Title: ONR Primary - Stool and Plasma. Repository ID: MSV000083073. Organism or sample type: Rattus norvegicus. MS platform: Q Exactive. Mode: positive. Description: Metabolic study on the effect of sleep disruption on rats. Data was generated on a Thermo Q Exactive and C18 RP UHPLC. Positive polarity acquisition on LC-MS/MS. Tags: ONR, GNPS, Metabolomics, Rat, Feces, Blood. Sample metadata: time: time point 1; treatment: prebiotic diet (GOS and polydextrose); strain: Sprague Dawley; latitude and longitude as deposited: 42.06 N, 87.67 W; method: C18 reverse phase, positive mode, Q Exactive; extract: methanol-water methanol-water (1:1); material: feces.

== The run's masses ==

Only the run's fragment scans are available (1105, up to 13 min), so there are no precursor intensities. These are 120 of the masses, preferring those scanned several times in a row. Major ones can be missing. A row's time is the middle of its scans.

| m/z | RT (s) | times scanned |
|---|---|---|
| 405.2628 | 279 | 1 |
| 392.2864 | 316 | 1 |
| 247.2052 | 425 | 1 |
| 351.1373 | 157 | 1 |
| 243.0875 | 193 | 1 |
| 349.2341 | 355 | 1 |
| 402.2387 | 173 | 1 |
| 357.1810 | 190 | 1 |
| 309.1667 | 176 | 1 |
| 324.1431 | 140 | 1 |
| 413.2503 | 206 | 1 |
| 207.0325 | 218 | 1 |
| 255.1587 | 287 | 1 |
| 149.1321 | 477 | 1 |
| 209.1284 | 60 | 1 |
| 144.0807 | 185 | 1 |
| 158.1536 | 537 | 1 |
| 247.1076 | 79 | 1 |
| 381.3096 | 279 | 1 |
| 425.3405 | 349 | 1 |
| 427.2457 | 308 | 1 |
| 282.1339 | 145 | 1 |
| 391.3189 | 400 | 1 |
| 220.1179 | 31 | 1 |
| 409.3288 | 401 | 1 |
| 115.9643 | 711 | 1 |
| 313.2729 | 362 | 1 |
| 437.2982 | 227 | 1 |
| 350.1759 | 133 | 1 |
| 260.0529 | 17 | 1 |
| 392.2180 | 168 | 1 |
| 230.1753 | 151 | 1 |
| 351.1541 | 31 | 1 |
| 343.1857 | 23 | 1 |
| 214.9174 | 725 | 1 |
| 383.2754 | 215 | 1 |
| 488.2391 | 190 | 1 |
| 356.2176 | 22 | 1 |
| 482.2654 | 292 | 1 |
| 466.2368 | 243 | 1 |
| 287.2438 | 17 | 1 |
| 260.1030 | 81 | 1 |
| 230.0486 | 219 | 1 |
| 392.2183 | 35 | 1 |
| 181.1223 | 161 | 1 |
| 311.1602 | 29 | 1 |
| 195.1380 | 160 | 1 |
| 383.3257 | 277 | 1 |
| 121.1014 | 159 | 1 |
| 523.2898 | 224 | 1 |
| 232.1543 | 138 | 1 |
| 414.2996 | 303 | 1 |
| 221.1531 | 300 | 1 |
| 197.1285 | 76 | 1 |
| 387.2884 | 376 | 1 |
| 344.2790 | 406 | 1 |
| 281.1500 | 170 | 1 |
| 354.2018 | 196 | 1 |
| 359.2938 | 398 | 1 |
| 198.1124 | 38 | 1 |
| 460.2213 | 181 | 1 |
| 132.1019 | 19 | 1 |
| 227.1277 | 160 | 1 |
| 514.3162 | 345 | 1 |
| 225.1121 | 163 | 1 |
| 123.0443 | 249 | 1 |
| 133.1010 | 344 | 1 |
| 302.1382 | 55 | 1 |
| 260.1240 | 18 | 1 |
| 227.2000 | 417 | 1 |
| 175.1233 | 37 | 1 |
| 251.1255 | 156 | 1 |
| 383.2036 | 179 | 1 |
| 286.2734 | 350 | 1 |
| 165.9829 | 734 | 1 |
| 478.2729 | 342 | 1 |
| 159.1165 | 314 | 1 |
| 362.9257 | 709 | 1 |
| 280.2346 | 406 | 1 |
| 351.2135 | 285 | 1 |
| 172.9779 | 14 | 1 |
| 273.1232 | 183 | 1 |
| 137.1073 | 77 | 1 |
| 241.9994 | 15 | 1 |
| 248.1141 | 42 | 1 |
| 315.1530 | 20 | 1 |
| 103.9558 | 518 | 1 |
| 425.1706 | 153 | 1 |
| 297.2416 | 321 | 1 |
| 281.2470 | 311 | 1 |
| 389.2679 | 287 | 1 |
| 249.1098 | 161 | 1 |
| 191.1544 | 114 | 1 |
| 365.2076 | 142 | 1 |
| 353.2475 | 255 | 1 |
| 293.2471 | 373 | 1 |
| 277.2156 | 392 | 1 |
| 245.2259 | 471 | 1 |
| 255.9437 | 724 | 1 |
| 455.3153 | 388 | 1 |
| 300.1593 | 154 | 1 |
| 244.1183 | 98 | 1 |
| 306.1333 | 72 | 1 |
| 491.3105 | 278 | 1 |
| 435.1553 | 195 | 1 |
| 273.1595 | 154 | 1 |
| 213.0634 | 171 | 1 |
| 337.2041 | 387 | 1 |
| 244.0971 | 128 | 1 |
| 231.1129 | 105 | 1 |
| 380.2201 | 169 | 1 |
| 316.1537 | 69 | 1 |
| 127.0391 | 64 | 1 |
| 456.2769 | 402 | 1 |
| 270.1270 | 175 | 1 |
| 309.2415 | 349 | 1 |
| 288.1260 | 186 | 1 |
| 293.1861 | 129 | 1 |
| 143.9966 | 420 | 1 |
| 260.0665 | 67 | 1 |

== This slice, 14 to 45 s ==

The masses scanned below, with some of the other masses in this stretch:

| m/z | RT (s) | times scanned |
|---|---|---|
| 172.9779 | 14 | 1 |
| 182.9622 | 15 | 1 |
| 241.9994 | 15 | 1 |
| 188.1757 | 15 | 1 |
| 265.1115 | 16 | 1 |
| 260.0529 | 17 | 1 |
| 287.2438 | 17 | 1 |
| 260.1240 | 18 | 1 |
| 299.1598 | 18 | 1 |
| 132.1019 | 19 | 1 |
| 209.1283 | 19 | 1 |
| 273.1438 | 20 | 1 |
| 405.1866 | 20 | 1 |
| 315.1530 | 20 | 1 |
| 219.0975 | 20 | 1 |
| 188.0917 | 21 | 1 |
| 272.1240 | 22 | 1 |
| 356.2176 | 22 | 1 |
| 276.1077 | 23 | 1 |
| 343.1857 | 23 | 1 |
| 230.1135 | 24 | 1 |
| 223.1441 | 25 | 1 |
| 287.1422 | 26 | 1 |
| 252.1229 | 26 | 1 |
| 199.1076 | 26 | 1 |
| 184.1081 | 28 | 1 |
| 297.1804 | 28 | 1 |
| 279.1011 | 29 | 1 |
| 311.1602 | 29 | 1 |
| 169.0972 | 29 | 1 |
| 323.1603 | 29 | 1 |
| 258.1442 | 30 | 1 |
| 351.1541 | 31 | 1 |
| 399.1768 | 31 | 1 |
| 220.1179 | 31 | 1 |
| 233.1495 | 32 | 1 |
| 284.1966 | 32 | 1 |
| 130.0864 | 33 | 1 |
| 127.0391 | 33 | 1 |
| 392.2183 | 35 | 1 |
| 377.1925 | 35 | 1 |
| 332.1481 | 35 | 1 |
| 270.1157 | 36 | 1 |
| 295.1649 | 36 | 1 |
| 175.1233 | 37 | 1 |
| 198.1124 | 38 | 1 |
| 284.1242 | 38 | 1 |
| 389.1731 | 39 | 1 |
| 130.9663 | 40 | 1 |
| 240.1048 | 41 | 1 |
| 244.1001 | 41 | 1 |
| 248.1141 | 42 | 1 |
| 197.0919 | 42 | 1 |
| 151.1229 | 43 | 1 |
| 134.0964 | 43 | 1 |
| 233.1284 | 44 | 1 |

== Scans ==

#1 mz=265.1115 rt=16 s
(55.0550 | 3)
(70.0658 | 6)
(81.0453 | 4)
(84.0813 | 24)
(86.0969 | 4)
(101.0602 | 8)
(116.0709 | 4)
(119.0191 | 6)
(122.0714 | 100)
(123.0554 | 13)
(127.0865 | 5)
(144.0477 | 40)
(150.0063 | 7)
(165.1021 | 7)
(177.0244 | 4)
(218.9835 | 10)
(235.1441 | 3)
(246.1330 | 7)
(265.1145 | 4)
The ion is C12H17N4OS+. (p = 0.98). Likely class: Diazines.
Fragment ions: 70.0658 C4H8N+ | 84.0813 C5H10N+ | 122.0714 C6H8N3+ | 123.0554 C6H7N2O+ | 127.0865 C6H11N2O+ | 144.0477 C6H10NOS+ | 165.1021 C9H13N2O+ | 265.1145 C12H17N4OS+ (precursor)

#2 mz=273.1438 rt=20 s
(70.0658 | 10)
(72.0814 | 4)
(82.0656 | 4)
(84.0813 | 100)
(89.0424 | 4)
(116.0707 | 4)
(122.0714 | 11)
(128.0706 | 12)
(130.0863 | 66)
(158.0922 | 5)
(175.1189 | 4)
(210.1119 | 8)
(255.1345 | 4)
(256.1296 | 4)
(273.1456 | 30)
The ion is C12H21N2O5+. (p = 0.92). Likely class: Carboxylic acids and derivatives.
Fragment ions: 70.0658 C4H8N+ | 72.0814 C4H10N+ | 82.0656 C5H8N+ | 84.0813 C5H10N+ | 116.0707 C5H10NO2+ | 128.0706 C6H10NO2+ | 130.0863 C6H12NO2+ | 210.1119 C11H16NO3+ (CH5NO2 lost) | 273.1456 C12H21N2O5+ (precursor)

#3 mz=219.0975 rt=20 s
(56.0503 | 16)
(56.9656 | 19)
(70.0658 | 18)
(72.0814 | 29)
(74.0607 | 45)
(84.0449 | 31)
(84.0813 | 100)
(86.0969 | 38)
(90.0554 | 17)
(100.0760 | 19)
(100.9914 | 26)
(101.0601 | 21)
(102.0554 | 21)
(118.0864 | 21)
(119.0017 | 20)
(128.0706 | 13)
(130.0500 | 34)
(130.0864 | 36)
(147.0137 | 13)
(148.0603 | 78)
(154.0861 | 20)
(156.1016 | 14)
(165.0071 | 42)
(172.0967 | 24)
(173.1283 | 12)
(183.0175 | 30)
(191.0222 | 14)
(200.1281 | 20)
C8H15N2O5+; most likely C8H14N2O5 as [M+H]+. No structure assigned. (p = 0.97).
Fragment ions: 56.0503 C3H6N+ | 70.0658 C4H8N+ | 72.0814 C4H10N+ | 74.0607 C3H8NO+ | 84.0449 C4H6NO+ | 84.0813 C5H10N+ | 86.0969 C5H12N+ | 90.0554 C3H8NO2+ | 100.0760 C5H10NO+ | 101.0601 C5H9O2+ | 102.0554 C4H8NO2+ | 118.0864 C5H12NO2+ | 128.0706 C6H10NO2+ (C2H5NO3 lost) | 130.0500 C5H8NO3+ (C3H7NO2 lost) | 130.0864 C6H12NO2+ (C2H3NO3 lost) | 148.0603 C5H10NO4+ (C3H5NO lost)

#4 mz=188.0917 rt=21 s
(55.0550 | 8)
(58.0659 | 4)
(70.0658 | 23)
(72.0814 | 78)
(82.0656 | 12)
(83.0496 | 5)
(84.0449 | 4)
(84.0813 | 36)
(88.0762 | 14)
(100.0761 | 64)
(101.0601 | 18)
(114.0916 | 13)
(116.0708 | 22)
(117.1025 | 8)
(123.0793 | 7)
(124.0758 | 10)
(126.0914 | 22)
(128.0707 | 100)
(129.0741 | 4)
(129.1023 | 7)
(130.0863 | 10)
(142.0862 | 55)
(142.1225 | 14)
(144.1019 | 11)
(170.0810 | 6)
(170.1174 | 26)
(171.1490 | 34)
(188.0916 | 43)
C8H14NO4+; most likely C8H13NO4 as [M+H]+. No structure assigned. (p = 0.86).
Fragment ions: 55.0550 C4H7+ | 58.0659 C3H8N+ | 70.0658 C4H8N+ | 72.0814 C4H10N+ | 82.0656 C5H8N+ | 83.0496 C5H7O+ | 84.0449 C4H6NO+ | 84.0813 C5H10N+ | 88.0762 C4H10NO+ | 100.0761 C5H10NO+ (C3H4O3 lost) | 101.0601 C5H9O2+ (C3H5NO2 lost) | 114.0916 C6H12NO+ (C2H2O3 lost) | 116.0708 C5H10NO2+ (C3H4O2 lost) | 124.0758 C7H10NO+ (CH2O2 + H2O lost) | 126.0914 C7H12NO+ (CH2O3 lost) | 128.0707 C6H10NO2+ (C2H4O2 lost) | 130.0863 C6H12NO2+ (C2H2O2 lost) | 142.0862 C7H12NO2+ (CH2O2 lost) | 144.1019 C7H14NO2+ (CO2 lost) | 170.0810 C8H12NO3+ (H2O lost) | 188.0916 C8H14NO4+ (precursor)

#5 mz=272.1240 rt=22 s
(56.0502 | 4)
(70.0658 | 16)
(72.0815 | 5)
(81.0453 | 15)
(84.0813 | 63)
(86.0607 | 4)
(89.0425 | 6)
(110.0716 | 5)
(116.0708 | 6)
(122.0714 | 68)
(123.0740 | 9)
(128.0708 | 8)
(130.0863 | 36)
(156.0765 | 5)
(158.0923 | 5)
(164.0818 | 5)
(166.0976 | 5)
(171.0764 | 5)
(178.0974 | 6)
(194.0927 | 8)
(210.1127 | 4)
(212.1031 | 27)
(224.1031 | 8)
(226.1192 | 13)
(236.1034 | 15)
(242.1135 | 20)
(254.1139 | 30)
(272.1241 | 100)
The ion is C11H18N3O5+. (p = 0.98).
Fragment ions: 56.0502 C3H6N+ | 70.0658 C4H8N+ | 72.0815 C4H10N+ | 81.0453 C4H5N2+ | 84.0813 C5H10N+ | 86.0607 C4H8NO+ | 110.0716 C5H8N3+ | 116.0708 C5H10NO2+ | 122.0714 C6H8N3+ | 128.0708 C6H10NO2+ | 130.0863 C6H12NO2+ | 156.0765 C6H10N3O2+ | 158.0923 C6H12N3O2+ | 164.0818 C8H10N3O+ | 166.0976 C8H12N3O+ | 171.0764 C7H11N2O3+ | 178.0974 C9H12N3O+ (C2H6O4 lost) | 194.0927 C9H12N3O2+ (C2H6O3 lost) | 212.1031 C9H14N3O3+ (C2H4O2 lost) | 224.1031 C10H14N3O3+ (CH4O2 lost) | 226.1192 C10H16N3O3+ (CH2O2 lost) | 236.1034 C11H14N3O3+ (2 H2O lost) | 242.1135 C10H16N3O4+ (CH2O lost) | 254.1139 C11H16N3O4+ (H2O lost) | 272.1241 C11H18N3O5+ (precursor)

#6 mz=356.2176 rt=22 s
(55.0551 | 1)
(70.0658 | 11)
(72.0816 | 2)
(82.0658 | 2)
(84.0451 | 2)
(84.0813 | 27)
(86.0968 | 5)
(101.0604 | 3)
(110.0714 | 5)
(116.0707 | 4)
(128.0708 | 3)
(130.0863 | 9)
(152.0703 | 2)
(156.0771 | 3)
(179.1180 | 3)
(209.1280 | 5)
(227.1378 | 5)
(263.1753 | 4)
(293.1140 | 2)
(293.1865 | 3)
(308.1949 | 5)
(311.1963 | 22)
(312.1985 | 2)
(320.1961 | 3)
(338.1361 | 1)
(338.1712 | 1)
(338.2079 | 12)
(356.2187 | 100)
C17H30N3O5+; most likely C17H29N3O5 as [M+H]+. No structure assigned. (p = 0.77).
Fragment ions: 55.0551 C4H7+ | 70.0658 C4H8N+ | 72.0816 C4H10N+ | 82.0658 C5H8N+ | 84.0451 C4H6NO+ | 84.0813 C5H10N+ | 86.0968 C5H12N+ | 101.0604 C5H9O2+ | 110.0714 C5H8N3+ | 116.0707 C5H10NO2+ | 128.0708 C6H10NO2+ | 130.0863 C6H12NO2+ | 152.0703 C8H10NO2+ | 156.0771 C6H10N3O2+ | 179.1180 C10H15N2O+ | 209.1280 C11H17N2O2+ | 263.1753 C15H23N2O2+ (C2H7NO3 lost) | 293.1865 C16H25N2O3+ (CH5NO2 lost) | 311.1963 C16H27N2O4+ (CH3NO lost) | 320.1961 C17H26N3O3+ (2 H2O lost) | 338.2079 C17H28N3O4+ (H2O lost) | 356.2187 C17H30N3O5+ (precursor)
Structure candidates for C17H29N3O5 [M+H]+, most likely first: 15% NC(CCCCN=C1CNCC(CC=CCC(=O)O)C1CO)C(=O)O (in silico) | 85% not listed

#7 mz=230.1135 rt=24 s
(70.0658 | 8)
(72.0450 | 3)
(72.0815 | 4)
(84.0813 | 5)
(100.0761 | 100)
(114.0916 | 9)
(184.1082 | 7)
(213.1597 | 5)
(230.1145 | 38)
The ion is C9H16N3O4+. (p = 0.92).
Fragment ions: 70.0658 C4H8N+ | 72.0815 C4H10N+ | 84.0813 C5H10N+ | 100.0761 C5H10NO+ | 114.0916 C6H12NO+ | 184.1082 C8H14N3O2+ (CH2O2 lost) | 230.1145 C9H16N3O4+ (precursor)

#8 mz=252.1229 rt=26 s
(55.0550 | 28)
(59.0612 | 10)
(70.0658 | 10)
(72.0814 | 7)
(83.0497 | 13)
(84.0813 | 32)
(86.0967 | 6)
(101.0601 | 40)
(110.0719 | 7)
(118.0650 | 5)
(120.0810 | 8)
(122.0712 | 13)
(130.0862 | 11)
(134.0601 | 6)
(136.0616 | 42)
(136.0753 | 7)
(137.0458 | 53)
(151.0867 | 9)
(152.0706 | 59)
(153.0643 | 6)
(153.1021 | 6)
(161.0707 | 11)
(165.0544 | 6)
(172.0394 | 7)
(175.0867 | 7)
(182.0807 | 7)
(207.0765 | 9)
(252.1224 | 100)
The ion is C13H18NO4+. (p = 0.99).
Fragment ions: 55.0550 C4H7+ | 70.0658 C4H8N+ | 72.0814 C4H10N+ | 83.0497 C5H7O+ | 84.0813 C5H10N+ | 86.0967 C5H12N+ | 101.0601 C5H9O2+ | 118.0650 C8H8N+ | 120.0810 C8H10N+ | 130.0862 C6H12NO2+ | 134.0601 C8H8NO+ | 136.0616 C4H10NO4+ | 136.0753 C8H10NO+ | 152.0706 C8H10NO2+ | 165.0544 C9H9O3+ (C4H9NO lost) | 172.0394 C10H6NO2+ | 182.0807 C9H12NO3+ (C4H6O lost) | 252.1224 C13H18NO4+ (precursor)

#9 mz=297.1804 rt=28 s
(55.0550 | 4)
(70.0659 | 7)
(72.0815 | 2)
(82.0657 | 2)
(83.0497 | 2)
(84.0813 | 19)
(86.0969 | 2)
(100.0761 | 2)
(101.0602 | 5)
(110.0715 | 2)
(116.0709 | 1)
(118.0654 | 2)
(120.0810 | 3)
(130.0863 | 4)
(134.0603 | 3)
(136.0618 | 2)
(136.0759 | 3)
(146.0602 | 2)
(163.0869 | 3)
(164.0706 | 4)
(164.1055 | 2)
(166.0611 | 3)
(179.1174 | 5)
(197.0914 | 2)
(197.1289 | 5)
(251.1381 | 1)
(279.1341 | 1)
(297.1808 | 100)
Ion C15H25N2O4+; neutral C15H24N2O4, RDBE 5; structure open.
Fragment ions: 55.0550 C4H7+ | 70.0659 C4H8N+ | 72.0815 C4H10N+ | 82.0657 C5H8N+ | 83.0497 C5H7O+ | 84.0813 C5H10N+ | 86.0969 C5H12N+ | 100.0761 C5H10NO+ | 101.0602 C5H9O2+ | 116.0709 C5H10NO2+ | 118.0654 C8H8N+ | 120.0810 C8H10N+ | 130.0863 C6H12NO2+ | 134.0603 C8H8NO+ | 136.0759 C8H10NO+ | 146.0602 C9H8NO+ | 163.0869 C9H11N2O+ | 164.0706 C9H10NO2+ | 179.1174 C10H15N2O+ | 197.0914 C9H13N2O3+ | 197.1289 C10H17N2O2+ | 297.1808 C15H25N2O4+ (precursor)

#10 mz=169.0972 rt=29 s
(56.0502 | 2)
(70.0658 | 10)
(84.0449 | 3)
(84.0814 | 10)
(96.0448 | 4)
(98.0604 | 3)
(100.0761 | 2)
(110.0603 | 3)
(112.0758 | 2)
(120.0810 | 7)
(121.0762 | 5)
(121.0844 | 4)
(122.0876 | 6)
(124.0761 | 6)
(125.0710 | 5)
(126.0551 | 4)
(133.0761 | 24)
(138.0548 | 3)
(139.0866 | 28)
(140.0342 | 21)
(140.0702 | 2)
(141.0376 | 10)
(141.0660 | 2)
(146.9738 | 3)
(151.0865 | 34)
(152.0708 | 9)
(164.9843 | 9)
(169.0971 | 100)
The ion is C8H13N2O2+. (p = 0.99).
Fragment ions: 56.0502 C3H6N+ | 70.0658 C4H8N+ (C4H5NO2 lost) | 84.0449 C4H6NO+ (C4H7NO lost) | 84.0814 C5H10N+ (C3H3NO2 lost) | 96.0448 C5H6NO+ (C3H7NO lost) | 98.0604 C5H8NO+ (C3H5NO lost) | 100.0761 C5H10NO+ (C3H3NO lost) | 110.0603 C6H8NO+ (C2H5NO lost) | 112.0758 C6H10NO+ (C2H3NO lost) | 121.0762 C7H9N2+ (CH4O2 lost) | 124.0761 C7H10NO+ (CH3NO lost) | 125.0710 C6H9N2O+ (C2H4O lost) | 126.0551 C6H8NO2+ (C2H5N lost) | 133.0761 C8H9N2+ (2 H2O lost) | 138.0548 C7H8NO2+ (CH5N lost) | 139.0866 C7H11N2O+ (CH2O lost) | 140.0702 C7H10NO2+ (CH3N lost) | 141.0660 C6H9N2O2+ (C2H4 lost) | 151.0865 C8H11N2O+ (H2O lost) | 152.0708 C8H10NO2+ (NH3 lost) | 169.0971 C8H13N2O2+ (precursor)

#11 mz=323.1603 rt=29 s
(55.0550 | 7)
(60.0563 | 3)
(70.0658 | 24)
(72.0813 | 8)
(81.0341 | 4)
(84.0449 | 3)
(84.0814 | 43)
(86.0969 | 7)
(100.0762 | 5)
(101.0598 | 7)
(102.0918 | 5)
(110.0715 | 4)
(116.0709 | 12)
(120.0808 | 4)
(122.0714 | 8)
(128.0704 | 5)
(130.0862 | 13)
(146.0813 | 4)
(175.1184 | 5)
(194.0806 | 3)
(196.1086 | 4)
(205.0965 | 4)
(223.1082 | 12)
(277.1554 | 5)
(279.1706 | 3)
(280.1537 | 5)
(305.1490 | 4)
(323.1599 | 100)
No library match. Ranked ion formulas (unconfirmed): C16H23N2O5+ 0.72. The first would be C16H22N2O5 as [M+H]+. Under C16H23N2O5+: assigned ions: 305.1490 C16H21N2O4+, 280.1537 C15H22NO4+, 279.1706 C15H23N2O3+, 277.1554 C15H21N2O3+, 223.1082 C11H15N2O3+, 205.0965 C11H13N2O2+, 194.0806 C10H12NO3+, 146.0813 C6H12NO3+, 130.0862 C6H12NO2+, 128.0704 C6H10NO2+, 120.0808 C8H10N+, 116.0709 C5H10NO2+, 102.0918 C5H12NO+, 101.0598 C5H9O2+, 100.0762 C5H10NO+, 86.0969 C5H12N+, 84.0814 C5H10N+, 84.0449 C4H6NO+, 81.0341 C5H5O+, 72.0813 C4H10N+, 70.0658 C4H8N+, 55.0550 C4H7+. Losses from the precursor: CH2O2 to 277.1554.

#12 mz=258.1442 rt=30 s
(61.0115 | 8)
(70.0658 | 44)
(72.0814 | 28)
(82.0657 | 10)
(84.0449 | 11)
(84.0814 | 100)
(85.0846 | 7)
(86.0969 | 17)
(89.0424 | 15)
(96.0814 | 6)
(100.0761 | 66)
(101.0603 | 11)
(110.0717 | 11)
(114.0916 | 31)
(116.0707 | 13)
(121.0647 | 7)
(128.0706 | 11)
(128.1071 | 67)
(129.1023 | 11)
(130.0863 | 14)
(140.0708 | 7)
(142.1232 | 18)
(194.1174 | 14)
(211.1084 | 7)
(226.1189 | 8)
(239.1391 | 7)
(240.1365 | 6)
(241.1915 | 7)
Best ion formula, uncertain: C11H20N3O4+. Another ion of the same compound would help confirm this. (p = 0.67).
Fragment ions: 70.0658 C4H8N+ | 72.0814 C4H10N+ | 82.0657 C5H8N+ | 84.0449 C4H6NO+ | 84.0814 C5H10N+ | 86.0969 C5H12N+ | 96.0814 C6H10N+ | 100.0761 C5H10NO+ | 101.0603 C5H9O2+ | 110.0717 C5H8N3+ | 114.0916 C6H12NO+ | 116.0707 C5H10NO2+ | 121.0647 C8H9O+ | 128.0706 C6H10NO2+ | 128.1071 C7H14NO+ | 129.1023 C6H13N2O+ | 130.0863 C6H12NO2+ | 140.0708 C7H10NO2+ | 142.1232 C8H16NO+ | 211.1084 C10H15N2O3+ (CH5NO lost) | 226.1189 C10H16N3O3+ (CH4O lost)

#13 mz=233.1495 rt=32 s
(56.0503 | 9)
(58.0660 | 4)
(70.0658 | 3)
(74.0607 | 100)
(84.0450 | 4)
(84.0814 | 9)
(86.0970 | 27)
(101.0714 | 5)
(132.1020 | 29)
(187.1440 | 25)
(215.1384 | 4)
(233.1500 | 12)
The ion is C10H21N2O4+. (p = 1.00).
Fragment ions: 56.0503 C3H6N+ | 74.0607 C3H8NO+ | 84.0450 C4H6NO+ | 84.0814 C5H10N+ | 86.0970 C5H12N+ | 101.0714 C4H9N2O+ | 132.1020 C6H14NO2+ | 187.1440 C9H19N2O2+ (CH2O2 lost) | 215.1384 C10H19N2O3+ (H2O lost) | 233.1500 C10H21N2O4+ (precursor)

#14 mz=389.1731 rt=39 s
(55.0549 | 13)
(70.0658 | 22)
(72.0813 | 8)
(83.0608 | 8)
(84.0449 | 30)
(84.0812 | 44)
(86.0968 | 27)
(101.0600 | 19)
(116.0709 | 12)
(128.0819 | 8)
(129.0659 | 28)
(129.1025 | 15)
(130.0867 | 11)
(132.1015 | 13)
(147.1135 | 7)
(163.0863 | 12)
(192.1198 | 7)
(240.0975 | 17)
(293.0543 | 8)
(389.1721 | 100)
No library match. Ranked ion formulas (unconfirmed): C17H29N2O6S+ 0.31; C20H26ClN4O2+ 0.17. By mass alone: 147.1135 C6H15N2O2+, 130.0867 C6H12NO2+, 129.1025 C6H13N2O+, 129.0659 C5H9N2O2+, 128.0819 C5H10N3O+, 116.0709 C5H10NO2+, 101.0600 C5H9O2+, 86.0968 C5H12N+, 84.0812 C5H10N+, 84.0449 C4H6NO+, 83.0608 C4H7N2+, 72.0813 C4H10N+, 70.0658 C4H8N+, 55.0549 C4H7+.

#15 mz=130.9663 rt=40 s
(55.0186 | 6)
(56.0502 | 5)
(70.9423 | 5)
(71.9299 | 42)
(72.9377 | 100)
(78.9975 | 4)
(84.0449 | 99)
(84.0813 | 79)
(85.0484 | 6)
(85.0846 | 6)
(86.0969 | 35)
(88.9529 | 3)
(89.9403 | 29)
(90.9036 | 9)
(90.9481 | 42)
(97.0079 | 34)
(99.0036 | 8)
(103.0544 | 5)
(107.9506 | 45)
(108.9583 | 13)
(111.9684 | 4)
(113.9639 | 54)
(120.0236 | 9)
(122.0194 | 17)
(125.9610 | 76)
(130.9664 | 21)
Likely inorganic or metal-containing ion. (p = 0.80)

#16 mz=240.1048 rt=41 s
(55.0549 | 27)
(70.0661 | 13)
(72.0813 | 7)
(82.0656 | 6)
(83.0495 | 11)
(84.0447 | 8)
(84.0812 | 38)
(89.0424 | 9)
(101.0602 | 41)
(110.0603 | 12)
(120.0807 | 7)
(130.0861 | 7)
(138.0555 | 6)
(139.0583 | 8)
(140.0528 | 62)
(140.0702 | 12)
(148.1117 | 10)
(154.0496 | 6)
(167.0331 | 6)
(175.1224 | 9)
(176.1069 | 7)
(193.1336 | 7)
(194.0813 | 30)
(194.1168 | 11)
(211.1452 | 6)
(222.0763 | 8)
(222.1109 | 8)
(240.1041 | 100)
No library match. Ranked ion formulas (unconfirmed): C12H18NO2S+ 0.75. The first would be C12H17NO2S as [M+H]+. Under C12H18NO2S+: peaks explained: 194.1168 C11H16NO2+, 176.1069 C11H14NO+, 148.1117 C10H14N+, 140.0702 C7H10NO2+, 140.0528 C7H10NS+, 139.0583 C8H11S+, 138.0555 C7H8NO2+, 130.0861 C6H12NO2+, 120.0807 C8H10N+, 110.0603 C6H8NO+, 101.0602 C5H9O2+, 89.0424 C4H9S+, 84.0812 C5H10N+, 84.0447 C4H6NO+, 83.0495 C5H7O+, 82.0656 C5H8N+, 72.0813 C4H10N+, 70.0661 C4H8N+, 55.0549 C4H7+.

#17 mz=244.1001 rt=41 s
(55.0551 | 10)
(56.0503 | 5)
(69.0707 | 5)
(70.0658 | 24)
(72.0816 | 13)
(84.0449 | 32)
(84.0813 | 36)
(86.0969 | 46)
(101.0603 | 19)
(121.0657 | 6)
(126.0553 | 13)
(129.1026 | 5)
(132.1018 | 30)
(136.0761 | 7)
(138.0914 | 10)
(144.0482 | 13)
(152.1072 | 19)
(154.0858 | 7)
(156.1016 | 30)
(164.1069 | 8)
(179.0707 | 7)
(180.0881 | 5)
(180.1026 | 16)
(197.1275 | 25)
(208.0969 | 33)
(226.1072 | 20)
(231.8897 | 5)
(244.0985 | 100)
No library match. Ranked ion formulas (unconfirmed): C11H18NO3S+ 0.59. The first would be C11H17NO3S as [M+H]+. Under C11H18NO3S+: assigned product ions: 208.0969 C11H14NO3+, 180.1026 C10H14NO2+, 179.0707 C10H11O3+, 164.1069 C10H14NO+, 156.1016 C8H14NO2+, 154.0858 C8H12NO2+, 152.1072 C9H14NO+, 144.0482 C6H10NOS+, 138.0914 C8H12NO+, 136.0761 C8H10NO+, 132.1018 C6H14NO2+, 126.0553 C6H8NO2+, 121.0657 C8H9O+, 101.0603 C5H9O2+, 86.0969 C5H12N+, 84.0813 C5H10N+, 84.0449 C4H6NO+, 72.0816 C4H10N+, 70.0658 C4H8N+, 69.0707 C5H9+, 56.0503 C3H6N+, 55.0551 C4H7+.

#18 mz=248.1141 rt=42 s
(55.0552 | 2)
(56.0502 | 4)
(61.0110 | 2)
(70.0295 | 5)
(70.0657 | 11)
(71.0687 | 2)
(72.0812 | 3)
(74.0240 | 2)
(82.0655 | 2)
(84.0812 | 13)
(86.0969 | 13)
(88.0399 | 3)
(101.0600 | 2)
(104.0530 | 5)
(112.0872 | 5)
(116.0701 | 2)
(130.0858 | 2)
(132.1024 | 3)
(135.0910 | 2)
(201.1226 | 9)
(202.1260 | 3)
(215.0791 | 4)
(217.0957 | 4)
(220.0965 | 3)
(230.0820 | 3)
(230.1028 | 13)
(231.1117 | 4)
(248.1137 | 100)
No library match. Formula: undetermined. By mass alone: 132.1024 C6H14NO2+, 116.0701 C5H10NO2+, 112.0872 C5H10N3+, 101.0600 C5H9O2+, 88.0399 C3H6NO2+, 86.0969 C5H12N+, 84.0812 C5H10N+, 82.0655 C5H8N+, 74.0240 C2H4NO2+, 72.0812 C4H10N+, 70.0657 C4H8N+, 70.0295 C3H4NO+, 56.0502 C3H6N+.

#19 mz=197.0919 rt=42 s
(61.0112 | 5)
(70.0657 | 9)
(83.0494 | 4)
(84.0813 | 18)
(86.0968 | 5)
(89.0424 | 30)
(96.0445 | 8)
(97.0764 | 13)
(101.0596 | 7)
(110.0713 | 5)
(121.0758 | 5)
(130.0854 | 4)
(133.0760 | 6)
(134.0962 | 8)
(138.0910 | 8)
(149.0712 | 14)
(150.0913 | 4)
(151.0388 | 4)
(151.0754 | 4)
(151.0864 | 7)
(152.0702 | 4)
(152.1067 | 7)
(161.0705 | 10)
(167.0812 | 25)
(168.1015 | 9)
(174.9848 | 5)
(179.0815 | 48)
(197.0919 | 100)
Best ion formula, uncertain: C9H13N2O3+. (p = 0.80).
Fragment ions: 70.0657 C4H8N+ | 83.0494 C5H7O+ | 84.0813 C5H10N+ | 96.0445 C5H6NO+ | 97.0764 C5H9N2+ | 101.0596 C5H9O2+ (C4H4N2O lost) | 121.0758 C7H9N2+ (C2H4O3 lost) | 130.0854 C6H12NO2+ (C3HNO lost) | 133.0760 C8H9N2+ (CH2O2 + H2O lost) | 138.0910 C8H12NO+ (CHNO2 lost) | 149.0712 C8H9N2O+ (CH4O2 lost) | 151.0388 C8H7O3+ (CH6N2 lost) | 151.0864 C8H11N2O+ (CH2O2 lost) | 152.0702 C8H10NO2+ (CH3NO lost) | 161.0705 C9H9N2O+ (2 H2O lost) | 167.0812 C8H11N2O2+ (CH2O lost) | 179.0815 C9H11N2O2+ (H2O lost) | 197.0919 C9H13N2O3+ (precursor)

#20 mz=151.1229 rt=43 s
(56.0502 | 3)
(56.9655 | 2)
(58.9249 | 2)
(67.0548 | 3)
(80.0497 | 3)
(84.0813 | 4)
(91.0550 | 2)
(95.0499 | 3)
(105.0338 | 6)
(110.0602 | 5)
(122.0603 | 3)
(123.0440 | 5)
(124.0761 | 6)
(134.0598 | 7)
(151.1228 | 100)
Best ion formula, uncertain: C9H15N2+. This scan alone may not settle the call.

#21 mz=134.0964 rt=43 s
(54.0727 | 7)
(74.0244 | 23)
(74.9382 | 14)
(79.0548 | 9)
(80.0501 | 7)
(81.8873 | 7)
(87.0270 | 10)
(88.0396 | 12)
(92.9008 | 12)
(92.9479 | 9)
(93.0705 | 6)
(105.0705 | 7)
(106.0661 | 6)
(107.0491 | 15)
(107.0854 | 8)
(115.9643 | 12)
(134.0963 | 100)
Best ion formula, uncertain: C9H12N+. Another ion of the same compound would help confirm this.

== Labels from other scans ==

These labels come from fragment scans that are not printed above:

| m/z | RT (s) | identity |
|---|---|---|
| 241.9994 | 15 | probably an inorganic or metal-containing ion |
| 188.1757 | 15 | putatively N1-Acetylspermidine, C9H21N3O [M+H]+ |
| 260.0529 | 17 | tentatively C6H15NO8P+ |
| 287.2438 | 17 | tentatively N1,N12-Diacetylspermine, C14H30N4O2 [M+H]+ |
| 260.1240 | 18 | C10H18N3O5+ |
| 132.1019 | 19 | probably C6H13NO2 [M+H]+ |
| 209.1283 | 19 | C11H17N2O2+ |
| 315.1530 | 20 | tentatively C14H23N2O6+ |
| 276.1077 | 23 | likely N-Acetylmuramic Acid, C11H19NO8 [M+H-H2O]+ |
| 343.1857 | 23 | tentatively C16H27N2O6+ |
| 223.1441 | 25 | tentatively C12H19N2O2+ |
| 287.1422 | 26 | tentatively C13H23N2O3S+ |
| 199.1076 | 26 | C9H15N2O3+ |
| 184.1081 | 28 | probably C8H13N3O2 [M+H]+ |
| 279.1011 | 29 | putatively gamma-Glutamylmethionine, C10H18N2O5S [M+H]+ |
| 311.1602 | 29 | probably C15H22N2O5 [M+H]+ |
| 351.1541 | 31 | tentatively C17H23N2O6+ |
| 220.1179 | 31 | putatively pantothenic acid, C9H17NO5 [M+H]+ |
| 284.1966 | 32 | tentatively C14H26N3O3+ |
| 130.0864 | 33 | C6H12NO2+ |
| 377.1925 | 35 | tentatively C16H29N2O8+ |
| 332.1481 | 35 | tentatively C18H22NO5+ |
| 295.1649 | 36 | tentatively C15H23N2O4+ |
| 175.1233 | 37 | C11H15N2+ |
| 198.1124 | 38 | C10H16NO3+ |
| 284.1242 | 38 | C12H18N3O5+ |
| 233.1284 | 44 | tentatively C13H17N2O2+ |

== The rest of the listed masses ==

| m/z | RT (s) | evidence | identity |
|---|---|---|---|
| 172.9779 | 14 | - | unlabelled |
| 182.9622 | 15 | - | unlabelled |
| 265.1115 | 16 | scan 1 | C12H17N4OS+ |
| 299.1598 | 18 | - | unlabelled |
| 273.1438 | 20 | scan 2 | C12H21N2O5+ |
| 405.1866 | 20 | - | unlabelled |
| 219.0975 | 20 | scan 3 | probably C8H14N2O5 [M+H]+ |
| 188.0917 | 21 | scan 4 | probably C8H13NO4 [M+H]+ |
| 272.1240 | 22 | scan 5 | C11H18N3O5+ |
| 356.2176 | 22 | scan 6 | probably C17H29N3O5 [M+H]+ |
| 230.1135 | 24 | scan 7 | C9H16N3O4+ |
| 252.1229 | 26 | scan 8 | C13H18NO4+ |
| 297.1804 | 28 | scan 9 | C15H25N2O4+ |
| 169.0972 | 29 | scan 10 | C8H13N2O2+ |
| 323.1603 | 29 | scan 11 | unlabelled |
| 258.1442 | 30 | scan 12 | tentatively C11H20N3O4+ |
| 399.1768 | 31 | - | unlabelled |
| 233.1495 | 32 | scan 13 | C10H21N2O4+ |
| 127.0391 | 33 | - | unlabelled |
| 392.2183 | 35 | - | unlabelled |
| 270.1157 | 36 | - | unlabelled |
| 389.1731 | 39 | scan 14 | unlabelled |
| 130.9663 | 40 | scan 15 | probably an inorganic or metal-containing ion |
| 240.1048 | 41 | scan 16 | unlabelled |
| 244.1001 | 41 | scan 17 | unlabelled |
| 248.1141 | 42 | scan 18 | unlabelled |
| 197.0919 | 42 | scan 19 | tentatively C9H13N2O3+ |
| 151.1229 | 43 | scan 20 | tentatively C9H15N2+ |
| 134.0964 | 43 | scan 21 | tentatively C9H12N+ |